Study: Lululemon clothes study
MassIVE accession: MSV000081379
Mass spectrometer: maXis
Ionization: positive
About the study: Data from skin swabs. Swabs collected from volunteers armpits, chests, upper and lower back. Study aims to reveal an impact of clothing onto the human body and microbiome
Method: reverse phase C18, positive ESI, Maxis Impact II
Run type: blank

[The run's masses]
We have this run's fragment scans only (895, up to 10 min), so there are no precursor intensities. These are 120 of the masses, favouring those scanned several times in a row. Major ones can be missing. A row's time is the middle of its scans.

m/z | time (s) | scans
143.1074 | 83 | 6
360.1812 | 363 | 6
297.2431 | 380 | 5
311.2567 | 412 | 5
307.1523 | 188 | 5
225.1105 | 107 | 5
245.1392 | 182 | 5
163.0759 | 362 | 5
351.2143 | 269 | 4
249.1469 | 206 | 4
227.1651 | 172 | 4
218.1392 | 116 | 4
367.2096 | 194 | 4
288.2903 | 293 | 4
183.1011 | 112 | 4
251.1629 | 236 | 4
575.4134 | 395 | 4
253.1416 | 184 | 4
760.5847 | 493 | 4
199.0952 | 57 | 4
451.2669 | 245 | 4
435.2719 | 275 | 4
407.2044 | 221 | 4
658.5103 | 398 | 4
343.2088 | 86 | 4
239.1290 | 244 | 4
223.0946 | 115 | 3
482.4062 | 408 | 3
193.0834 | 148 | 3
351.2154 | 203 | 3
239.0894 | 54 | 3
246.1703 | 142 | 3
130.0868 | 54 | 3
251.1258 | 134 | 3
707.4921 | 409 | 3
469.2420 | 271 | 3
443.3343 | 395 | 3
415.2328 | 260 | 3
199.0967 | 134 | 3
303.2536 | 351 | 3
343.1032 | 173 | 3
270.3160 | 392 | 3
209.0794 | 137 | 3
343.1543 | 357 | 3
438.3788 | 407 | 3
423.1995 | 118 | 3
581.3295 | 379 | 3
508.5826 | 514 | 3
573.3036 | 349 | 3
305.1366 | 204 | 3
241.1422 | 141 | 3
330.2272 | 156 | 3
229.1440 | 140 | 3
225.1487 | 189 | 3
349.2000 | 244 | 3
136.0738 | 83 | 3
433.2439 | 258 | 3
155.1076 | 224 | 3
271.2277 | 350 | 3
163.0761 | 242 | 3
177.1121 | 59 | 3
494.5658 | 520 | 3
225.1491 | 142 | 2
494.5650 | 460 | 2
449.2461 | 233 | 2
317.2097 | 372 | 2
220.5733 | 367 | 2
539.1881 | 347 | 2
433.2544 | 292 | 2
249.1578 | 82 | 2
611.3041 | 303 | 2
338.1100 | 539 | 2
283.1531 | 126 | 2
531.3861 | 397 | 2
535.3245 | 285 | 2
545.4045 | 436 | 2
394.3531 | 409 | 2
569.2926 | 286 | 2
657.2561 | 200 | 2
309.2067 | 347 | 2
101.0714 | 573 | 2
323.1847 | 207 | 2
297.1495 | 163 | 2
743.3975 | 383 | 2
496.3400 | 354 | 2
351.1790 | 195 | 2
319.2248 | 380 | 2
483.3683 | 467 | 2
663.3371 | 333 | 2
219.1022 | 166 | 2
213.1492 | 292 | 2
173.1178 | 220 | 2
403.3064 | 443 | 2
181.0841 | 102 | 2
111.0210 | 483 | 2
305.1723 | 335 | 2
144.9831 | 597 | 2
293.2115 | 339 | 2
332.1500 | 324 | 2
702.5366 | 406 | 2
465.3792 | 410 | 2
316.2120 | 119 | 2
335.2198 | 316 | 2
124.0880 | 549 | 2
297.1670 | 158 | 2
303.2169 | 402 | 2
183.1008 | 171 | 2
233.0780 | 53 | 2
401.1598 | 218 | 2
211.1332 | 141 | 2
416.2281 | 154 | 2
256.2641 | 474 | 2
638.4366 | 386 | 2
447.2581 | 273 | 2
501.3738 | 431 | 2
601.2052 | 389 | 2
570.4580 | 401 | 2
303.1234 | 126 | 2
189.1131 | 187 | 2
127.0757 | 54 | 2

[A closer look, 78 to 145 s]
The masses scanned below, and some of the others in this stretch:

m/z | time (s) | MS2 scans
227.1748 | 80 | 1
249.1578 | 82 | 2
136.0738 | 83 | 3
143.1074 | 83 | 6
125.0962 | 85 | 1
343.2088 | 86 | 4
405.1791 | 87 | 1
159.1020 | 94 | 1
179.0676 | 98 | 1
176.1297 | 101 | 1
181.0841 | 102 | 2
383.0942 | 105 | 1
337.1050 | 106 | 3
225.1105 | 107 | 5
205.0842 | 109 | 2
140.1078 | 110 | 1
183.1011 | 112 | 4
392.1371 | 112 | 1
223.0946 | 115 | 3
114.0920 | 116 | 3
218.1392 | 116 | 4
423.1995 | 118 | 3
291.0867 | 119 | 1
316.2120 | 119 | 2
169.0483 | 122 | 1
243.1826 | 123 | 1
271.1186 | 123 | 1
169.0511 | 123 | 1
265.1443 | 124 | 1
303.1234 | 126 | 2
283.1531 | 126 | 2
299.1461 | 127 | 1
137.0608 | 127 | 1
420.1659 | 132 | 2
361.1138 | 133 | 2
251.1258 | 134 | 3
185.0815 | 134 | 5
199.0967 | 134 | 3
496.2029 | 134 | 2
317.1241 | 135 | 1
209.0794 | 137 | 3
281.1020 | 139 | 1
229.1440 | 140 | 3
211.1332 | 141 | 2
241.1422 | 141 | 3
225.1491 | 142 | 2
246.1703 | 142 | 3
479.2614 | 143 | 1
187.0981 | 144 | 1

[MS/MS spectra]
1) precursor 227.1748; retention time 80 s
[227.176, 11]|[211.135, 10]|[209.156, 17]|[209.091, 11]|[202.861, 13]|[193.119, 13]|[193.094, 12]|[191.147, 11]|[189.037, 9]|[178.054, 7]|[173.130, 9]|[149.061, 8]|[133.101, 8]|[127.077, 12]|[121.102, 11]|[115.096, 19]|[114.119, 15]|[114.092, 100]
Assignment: The ion is C12H23N2O2+. This scan alone may not settle the call.
Peaks:
114.092 C6H12NO+
121.102 C9H13+
127.077 C7H11O2+
133.101 C10H13+
173.130 C8H17N2O2+
227.176 precursor

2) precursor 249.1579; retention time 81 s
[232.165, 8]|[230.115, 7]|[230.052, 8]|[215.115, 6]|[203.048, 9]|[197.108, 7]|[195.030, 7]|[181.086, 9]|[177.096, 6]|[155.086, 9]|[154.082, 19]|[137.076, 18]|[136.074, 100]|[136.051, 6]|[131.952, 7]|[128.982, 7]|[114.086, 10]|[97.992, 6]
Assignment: The ion is C12H22N2NaO2+. This scan alone may not settle the call.
Peaks:
154.082 C6H13NNaO2+

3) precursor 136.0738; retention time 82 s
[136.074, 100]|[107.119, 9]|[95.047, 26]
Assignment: Best ion formula, uncertain: C6H11NNaO+. This scan alone may not settle the call.
Peaks:
95.047 C4H8NaO+
136.074 precursor

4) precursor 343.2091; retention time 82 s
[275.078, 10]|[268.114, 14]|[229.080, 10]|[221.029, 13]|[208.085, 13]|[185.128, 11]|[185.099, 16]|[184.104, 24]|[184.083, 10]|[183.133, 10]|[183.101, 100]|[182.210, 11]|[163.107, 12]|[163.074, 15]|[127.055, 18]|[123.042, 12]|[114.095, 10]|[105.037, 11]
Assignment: The ion is C16H32NaO6+. This scan alone may not settle the call.

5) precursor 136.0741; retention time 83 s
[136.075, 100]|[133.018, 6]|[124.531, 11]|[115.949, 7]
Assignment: Best ion formula, uncertain: C6H11NNaO+. This scan alone may not settle the call.

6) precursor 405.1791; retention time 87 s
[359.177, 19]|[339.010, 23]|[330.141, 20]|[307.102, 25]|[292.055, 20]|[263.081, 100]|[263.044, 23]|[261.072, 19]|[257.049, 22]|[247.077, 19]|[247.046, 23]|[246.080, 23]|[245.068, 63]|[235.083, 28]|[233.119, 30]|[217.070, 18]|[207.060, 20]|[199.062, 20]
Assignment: Formula candidates: C19H25N4O6+ 0.11. Precursor loses CH2O2 to 359.177.

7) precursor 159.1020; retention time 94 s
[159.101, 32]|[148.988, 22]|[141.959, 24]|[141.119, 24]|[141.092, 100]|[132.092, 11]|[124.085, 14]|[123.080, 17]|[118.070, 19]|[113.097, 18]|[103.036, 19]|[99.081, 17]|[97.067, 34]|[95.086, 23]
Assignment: Ion C8H15O3+, likely [M+H]+ of C8H14O3; structure open. This scan alone may not settle the call.
Peaks:
95.086 C7H11+
99.081 C6H11O+
113.097 C7H13O+
123.080 C8H11O+
141.092 C8H13O2+
159.101 precursor

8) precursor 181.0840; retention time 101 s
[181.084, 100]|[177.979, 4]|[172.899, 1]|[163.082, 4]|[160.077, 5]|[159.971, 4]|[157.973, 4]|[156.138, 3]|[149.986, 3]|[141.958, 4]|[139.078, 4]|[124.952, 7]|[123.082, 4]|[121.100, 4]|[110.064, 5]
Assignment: The ion is C8H14NaO3+. This ion alone may not settle the call.

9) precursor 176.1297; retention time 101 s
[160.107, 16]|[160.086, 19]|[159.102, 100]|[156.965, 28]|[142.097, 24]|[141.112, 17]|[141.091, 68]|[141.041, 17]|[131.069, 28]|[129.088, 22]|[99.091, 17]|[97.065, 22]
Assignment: Ion C8H18NO3+, likely [M+NH4]+ of C8H14O3; structure open. This scan alone may not settle the call.
Peaks:
97.065 C6H9O+
131.069 C6H11O3+
141.091 C8H13O2+
159.102 C8H15O3+

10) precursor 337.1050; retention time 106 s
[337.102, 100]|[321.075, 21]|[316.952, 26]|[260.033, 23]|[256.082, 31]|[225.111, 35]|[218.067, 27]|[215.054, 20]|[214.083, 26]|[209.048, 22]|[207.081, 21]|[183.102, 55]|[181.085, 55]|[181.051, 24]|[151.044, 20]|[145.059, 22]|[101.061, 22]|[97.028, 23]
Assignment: Best ion formula, uncertain: C18H18NaO5+. This ion alone may not settle the call.

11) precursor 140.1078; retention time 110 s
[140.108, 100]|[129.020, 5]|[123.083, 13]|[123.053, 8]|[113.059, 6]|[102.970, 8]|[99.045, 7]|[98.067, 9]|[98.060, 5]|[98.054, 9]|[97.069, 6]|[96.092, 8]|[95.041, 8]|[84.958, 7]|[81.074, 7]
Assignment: Best ion formula, uncertain: C8H14NO+. This scan alone may not settle the call.

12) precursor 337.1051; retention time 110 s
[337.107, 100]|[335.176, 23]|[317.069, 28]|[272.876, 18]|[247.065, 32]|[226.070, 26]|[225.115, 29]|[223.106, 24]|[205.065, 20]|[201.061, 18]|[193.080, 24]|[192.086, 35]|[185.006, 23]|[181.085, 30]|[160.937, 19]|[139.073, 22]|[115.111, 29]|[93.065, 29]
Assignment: Best ion formula, uncertain: C18H18NaO5+. This ion alone may not settle the call. Some main peaks are unassigned, so the spectrum may be mixed.

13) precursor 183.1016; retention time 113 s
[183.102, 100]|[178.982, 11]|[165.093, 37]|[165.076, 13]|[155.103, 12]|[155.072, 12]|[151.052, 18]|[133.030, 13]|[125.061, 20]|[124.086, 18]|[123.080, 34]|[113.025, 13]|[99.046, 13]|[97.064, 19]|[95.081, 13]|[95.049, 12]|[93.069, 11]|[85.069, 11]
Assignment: The ion is C10H15O3+.

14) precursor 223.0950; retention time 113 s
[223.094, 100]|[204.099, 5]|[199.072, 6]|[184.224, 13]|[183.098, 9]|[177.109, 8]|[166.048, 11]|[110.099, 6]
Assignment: Best ion formula, uncertain: C10H16NaO4+. This ion alone may not settle the call.

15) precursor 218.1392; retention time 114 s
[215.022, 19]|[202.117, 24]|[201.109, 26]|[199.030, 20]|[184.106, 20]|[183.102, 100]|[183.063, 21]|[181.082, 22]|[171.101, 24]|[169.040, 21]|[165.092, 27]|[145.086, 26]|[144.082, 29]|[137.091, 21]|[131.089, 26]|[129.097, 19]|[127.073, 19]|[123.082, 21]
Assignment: The ion is C10H20NO4+.

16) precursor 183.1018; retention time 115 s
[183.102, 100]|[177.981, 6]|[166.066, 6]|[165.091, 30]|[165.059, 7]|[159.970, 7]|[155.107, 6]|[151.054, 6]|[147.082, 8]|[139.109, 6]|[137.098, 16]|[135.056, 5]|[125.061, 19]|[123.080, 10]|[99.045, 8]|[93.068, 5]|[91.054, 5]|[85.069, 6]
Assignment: Ion C10H15O3+, likely [M+H]+ of C10H14O3; structure open.

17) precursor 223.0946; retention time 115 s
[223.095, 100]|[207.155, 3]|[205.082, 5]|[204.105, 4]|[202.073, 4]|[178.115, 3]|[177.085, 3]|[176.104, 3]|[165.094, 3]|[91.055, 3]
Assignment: The ion is C10H16NaO4+. This scan alone may not settle the call.

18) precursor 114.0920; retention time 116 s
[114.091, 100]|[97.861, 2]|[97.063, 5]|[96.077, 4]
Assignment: The ion is C6H12NO+.

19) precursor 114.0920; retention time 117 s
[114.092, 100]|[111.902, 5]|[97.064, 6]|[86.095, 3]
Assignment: Ion C6H12NO+, likely [M+H]+ of C6H11NO; structure open.
Candidates for C6H11NO [M+H]+, with the chance of each:
5-amino-4-methylpent-3-en-2-one, CC(=O)C=C(C)CN, p=0.04
3-amino-3-methylpent-4-en-2-one, C=CC(C)(N)C(C)=O, p=0.04
6-aminohex-4-en-2-one, CC(=O)CC=CCN, p=0.03
something else, p=0.89
Peaks:
86.095 C5H12N+
97.064 C6H9O+
114.092 precursor

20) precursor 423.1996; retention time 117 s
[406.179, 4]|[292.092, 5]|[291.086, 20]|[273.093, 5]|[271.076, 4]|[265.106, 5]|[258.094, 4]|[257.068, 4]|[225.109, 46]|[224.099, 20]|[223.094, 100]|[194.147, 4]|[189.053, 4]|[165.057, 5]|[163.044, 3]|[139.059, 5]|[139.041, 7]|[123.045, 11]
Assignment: Best ion formula, uncertain: C20H32NaO8+.
Peaks:
123.045 C7H7O2+
139.041 C7H7O3+
139.059 C4H11O5+
225.109 C10H18NaO4+
273.093 C10H18NaO7+
291.086 C13H16NaO6+

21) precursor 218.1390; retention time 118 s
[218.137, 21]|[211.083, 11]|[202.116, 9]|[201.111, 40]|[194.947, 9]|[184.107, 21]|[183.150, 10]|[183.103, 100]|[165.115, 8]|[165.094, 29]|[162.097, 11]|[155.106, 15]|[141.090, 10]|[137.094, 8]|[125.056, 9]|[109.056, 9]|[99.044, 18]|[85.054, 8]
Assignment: Ion C10H20NO4+, likely [M+NH4]+ of C10H16O4; structure open. This scan alone may not settle the call.
Candidates for C10H16O4 [M+NH4]+, with the chance of each:
6,9-dioxo-decanoic acid, CC(=O)CCC(=O)CCCCC(=O)O, p=0.21
something else, p=0.79
Peaks:
99.044 C5H7O2+
141.090 C8H13O2+
155.106 C9H15O2+
183.103 C10H15O3+
201.111 C10H17O4+
218.137 precursor

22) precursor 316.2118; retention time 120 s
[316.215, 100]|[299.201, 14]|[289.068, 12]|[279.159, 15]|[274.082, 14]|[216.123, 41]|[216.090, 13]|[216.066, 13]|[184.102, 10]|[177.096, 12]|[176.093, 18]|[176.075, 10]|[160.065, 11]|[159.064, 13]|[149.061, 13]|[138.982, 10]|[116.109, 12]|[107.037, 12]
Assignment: Ion C16H30NO5+, likely [M+H]+ of C16H29NO5; structure open.

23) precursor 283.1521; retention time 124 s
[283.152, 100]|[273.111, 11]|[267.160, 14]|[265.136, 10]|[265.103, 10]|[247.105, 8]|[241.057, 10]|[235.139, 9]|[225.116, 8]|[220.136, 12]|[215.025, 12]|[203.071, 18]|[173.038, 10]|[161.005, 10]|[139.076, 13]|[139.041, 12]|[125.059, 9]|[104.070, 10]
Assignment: Best ion formula, uncertain: C15H23O5+. This scan alone may not settle the call.

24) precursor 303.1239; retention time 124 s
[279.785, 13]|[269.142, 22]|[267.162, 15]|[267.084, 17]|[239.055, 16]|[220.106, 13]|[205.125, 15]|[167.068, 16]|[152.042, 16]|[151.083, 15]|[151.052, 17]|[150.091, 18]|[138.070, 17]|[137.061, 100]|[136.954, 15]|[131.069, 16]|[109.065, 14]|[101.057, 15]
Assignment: The ion is C17H19O5+. This scan alone may not settle the call. Some main peaks are unassigned, so the spectrum may be mixed.

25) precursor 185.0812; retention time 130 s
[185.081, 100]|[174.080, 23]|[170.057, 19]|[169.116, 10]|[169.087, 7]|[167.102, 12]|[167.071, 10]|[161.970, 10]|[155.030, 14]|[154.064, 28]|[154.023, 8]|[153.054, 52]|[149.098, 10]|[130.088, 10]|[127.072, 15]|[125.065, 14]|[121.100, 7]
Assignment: Best ion formula, uncertain: C9H13O4+.

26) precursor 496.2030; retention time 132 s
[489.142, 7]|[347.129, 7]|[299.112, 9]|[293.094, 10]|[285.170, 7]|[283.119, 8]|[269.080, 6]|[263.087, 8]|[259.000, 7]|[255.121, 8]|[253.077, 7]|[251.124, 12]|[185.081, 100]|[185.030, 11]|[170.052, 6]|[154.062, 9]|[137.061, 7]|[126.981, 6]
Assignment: Best ion formula, uncertain: C20H34NO13+.
Peaks:
137.061 C8H9O2+
185.030 C4H9O8+
185.081 C9H13O4+
255.121 C13H19O5+
269.080 C16H13O4+
283.119 C14H19O6+
285.170 C15H25O5+
299.112 C14H19O7+

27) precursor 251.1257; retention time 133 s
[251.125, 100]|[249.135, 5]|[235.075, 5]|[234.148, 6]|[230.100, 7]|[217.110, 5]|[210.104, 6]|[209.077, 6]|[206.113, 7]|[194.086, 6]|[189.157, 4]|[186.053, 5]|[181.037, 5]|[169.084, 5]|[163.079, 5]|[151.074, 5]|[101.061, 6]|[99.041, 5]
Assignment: Best ion formula, uncertain: C12H20NaO4+. This ion alone may not settle the call.

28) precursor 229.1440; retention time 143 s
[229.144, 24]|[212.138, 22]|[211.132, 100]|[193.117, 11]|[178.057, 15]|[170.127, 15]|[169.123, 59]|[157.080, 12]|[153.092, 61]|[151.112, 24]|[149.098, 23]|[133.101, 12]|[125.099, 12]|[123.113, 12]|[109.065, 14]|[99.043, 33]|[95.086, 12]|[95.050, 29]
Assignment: Ion C12H21O4+, likely [M+H]+ of C12H20O4; structure open.
Peaks:
95.050 C6H7O+
95.086 C7H11+
99.043 C5H7O2+
109.065 C7H9O+
133.101 C10H13+
149.098 C10H13O+
151.112 C10H15O+
153.092 C9H13O2+
169.123 C10H17O2+
211.132 C12H19O3+
229.144 precursor

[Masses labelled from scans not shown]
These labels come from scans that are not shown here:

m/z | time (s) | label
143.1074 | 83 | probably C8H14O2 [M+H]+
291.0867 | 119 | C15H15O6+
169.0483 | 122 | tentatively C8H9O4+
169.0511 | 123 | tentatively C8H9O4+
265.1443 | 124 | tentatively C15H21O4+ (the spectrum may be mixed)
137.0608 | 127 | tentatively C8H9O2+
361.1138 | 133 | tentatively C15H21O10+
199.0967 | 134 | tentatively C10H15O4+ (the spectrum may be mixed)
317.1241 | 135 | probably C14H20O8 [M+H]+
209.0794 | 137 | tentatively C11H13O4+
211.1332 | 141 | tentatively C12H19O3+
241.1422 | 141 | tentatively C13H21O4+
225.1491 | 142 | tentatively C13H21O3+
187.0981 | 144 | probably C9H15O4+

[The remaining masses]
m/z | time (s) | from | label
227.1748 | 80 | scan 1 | probably C12H23N2O2+
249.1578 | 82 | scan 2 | probably C12H22N2NaO2+
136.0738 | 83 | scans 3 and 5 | tentatively C6H11NNaO+
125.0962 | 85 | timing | probably [M+H-H2O]+ of the molecule that gives 143.1074 (C8H14O2)
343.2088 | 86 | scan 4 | probably C16H32NaO6+
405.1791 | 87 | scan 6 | no label
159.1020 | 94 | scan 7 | probably C8H14O3 [M+H]+
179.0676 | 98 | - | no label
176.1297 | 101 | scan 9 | probably C8H14O3 [M+NH4]+
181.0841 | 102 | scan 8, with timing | probably [M+Na]+ of the molecule that gives 176.1297 (C8H14O3)
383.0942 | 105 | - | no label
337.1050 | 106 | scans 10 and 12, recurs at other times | tentatively C18H18NaO5+ (perhaps background, or a peak's tail)
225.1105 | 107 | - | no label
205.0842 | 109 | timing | probably [M+Na]+ of the molecule that gives 183.1011 (C10H14O3)
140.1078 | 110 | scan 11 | tentatively C8H14NO+
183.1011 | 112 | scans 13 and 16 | probably C10H14O3 [M+H]+
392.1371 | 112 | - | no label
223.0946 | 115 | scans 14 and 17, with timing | probably [M+Na]+ of the molecule that gives 218.1392 (C10H16O4)
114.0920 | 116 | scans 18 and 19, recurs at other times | probably C6H11NO [M+H]+ (perhaps background, or a peak's tail)
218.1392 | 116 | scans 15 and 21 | probably C10H16O4 [M+NH4]+
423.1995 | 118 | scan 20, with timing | probably [2M+Na]+ of the molecule that gives 218.1392 (C10H16O4)
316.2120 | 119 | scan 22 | probably C16H29NO5 [M+H]+
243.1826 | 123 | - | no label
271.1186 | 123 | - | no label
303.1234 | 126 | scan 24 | probably C17H19O5+ (the spectrum may be mixed)
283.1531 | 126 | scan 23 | tentatively C15H23O5+
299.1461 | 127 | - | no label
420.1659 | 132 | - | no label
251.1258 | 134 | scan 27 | tentatively C12H20NaO4+
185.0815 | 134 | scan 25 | tentatively C9H13O4+
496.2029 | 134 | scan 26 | tentatively C20H34NO13+
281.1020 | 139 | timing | probably [M+H-2H2O]+ of the molecule that gives 317.1241 (C14H20O8)
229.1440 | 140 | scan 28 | probably C12H20O4 [M+H]+
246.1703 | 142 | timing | probably [M+NH4]+ of the molecule that gives 229.1440 (C12H20O4)
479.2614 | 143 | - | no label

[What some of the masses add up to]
- At 83 s, 2 masses probably come from one molecule, C8H14O2: 143.1074 [M+H]+ and 125.0962 [M+H-H2O]+.
- At 101 s, 2 masses probably come from one molecule, C8H14O3: 176.1297 [M+NH4]+ and 181.0841 [M+Na]+.
- At 112 s, 2 masses probably come from one molecule, C10H14O3: 183.1011 [M+H]+ and 205.0842 [M+Na]+.
- At 116 s, 3 masses probably come from one molecule, C10H16O4: 218.1392 [M+NH4]+, 223.0946 [M+Na]+ and 423.1995 [2M+Na]+.
- At 135 s, 2 masses probably come from one molecule, C14H20O8: 317.1241 [M+H]+ and 281.1020 [M+H-2H2O]+.
- At 140 s, 2 masses probably come from one molecule, C12H20O4: 229.1440 [M+H]+ and 246.1703 [M+NH4]+.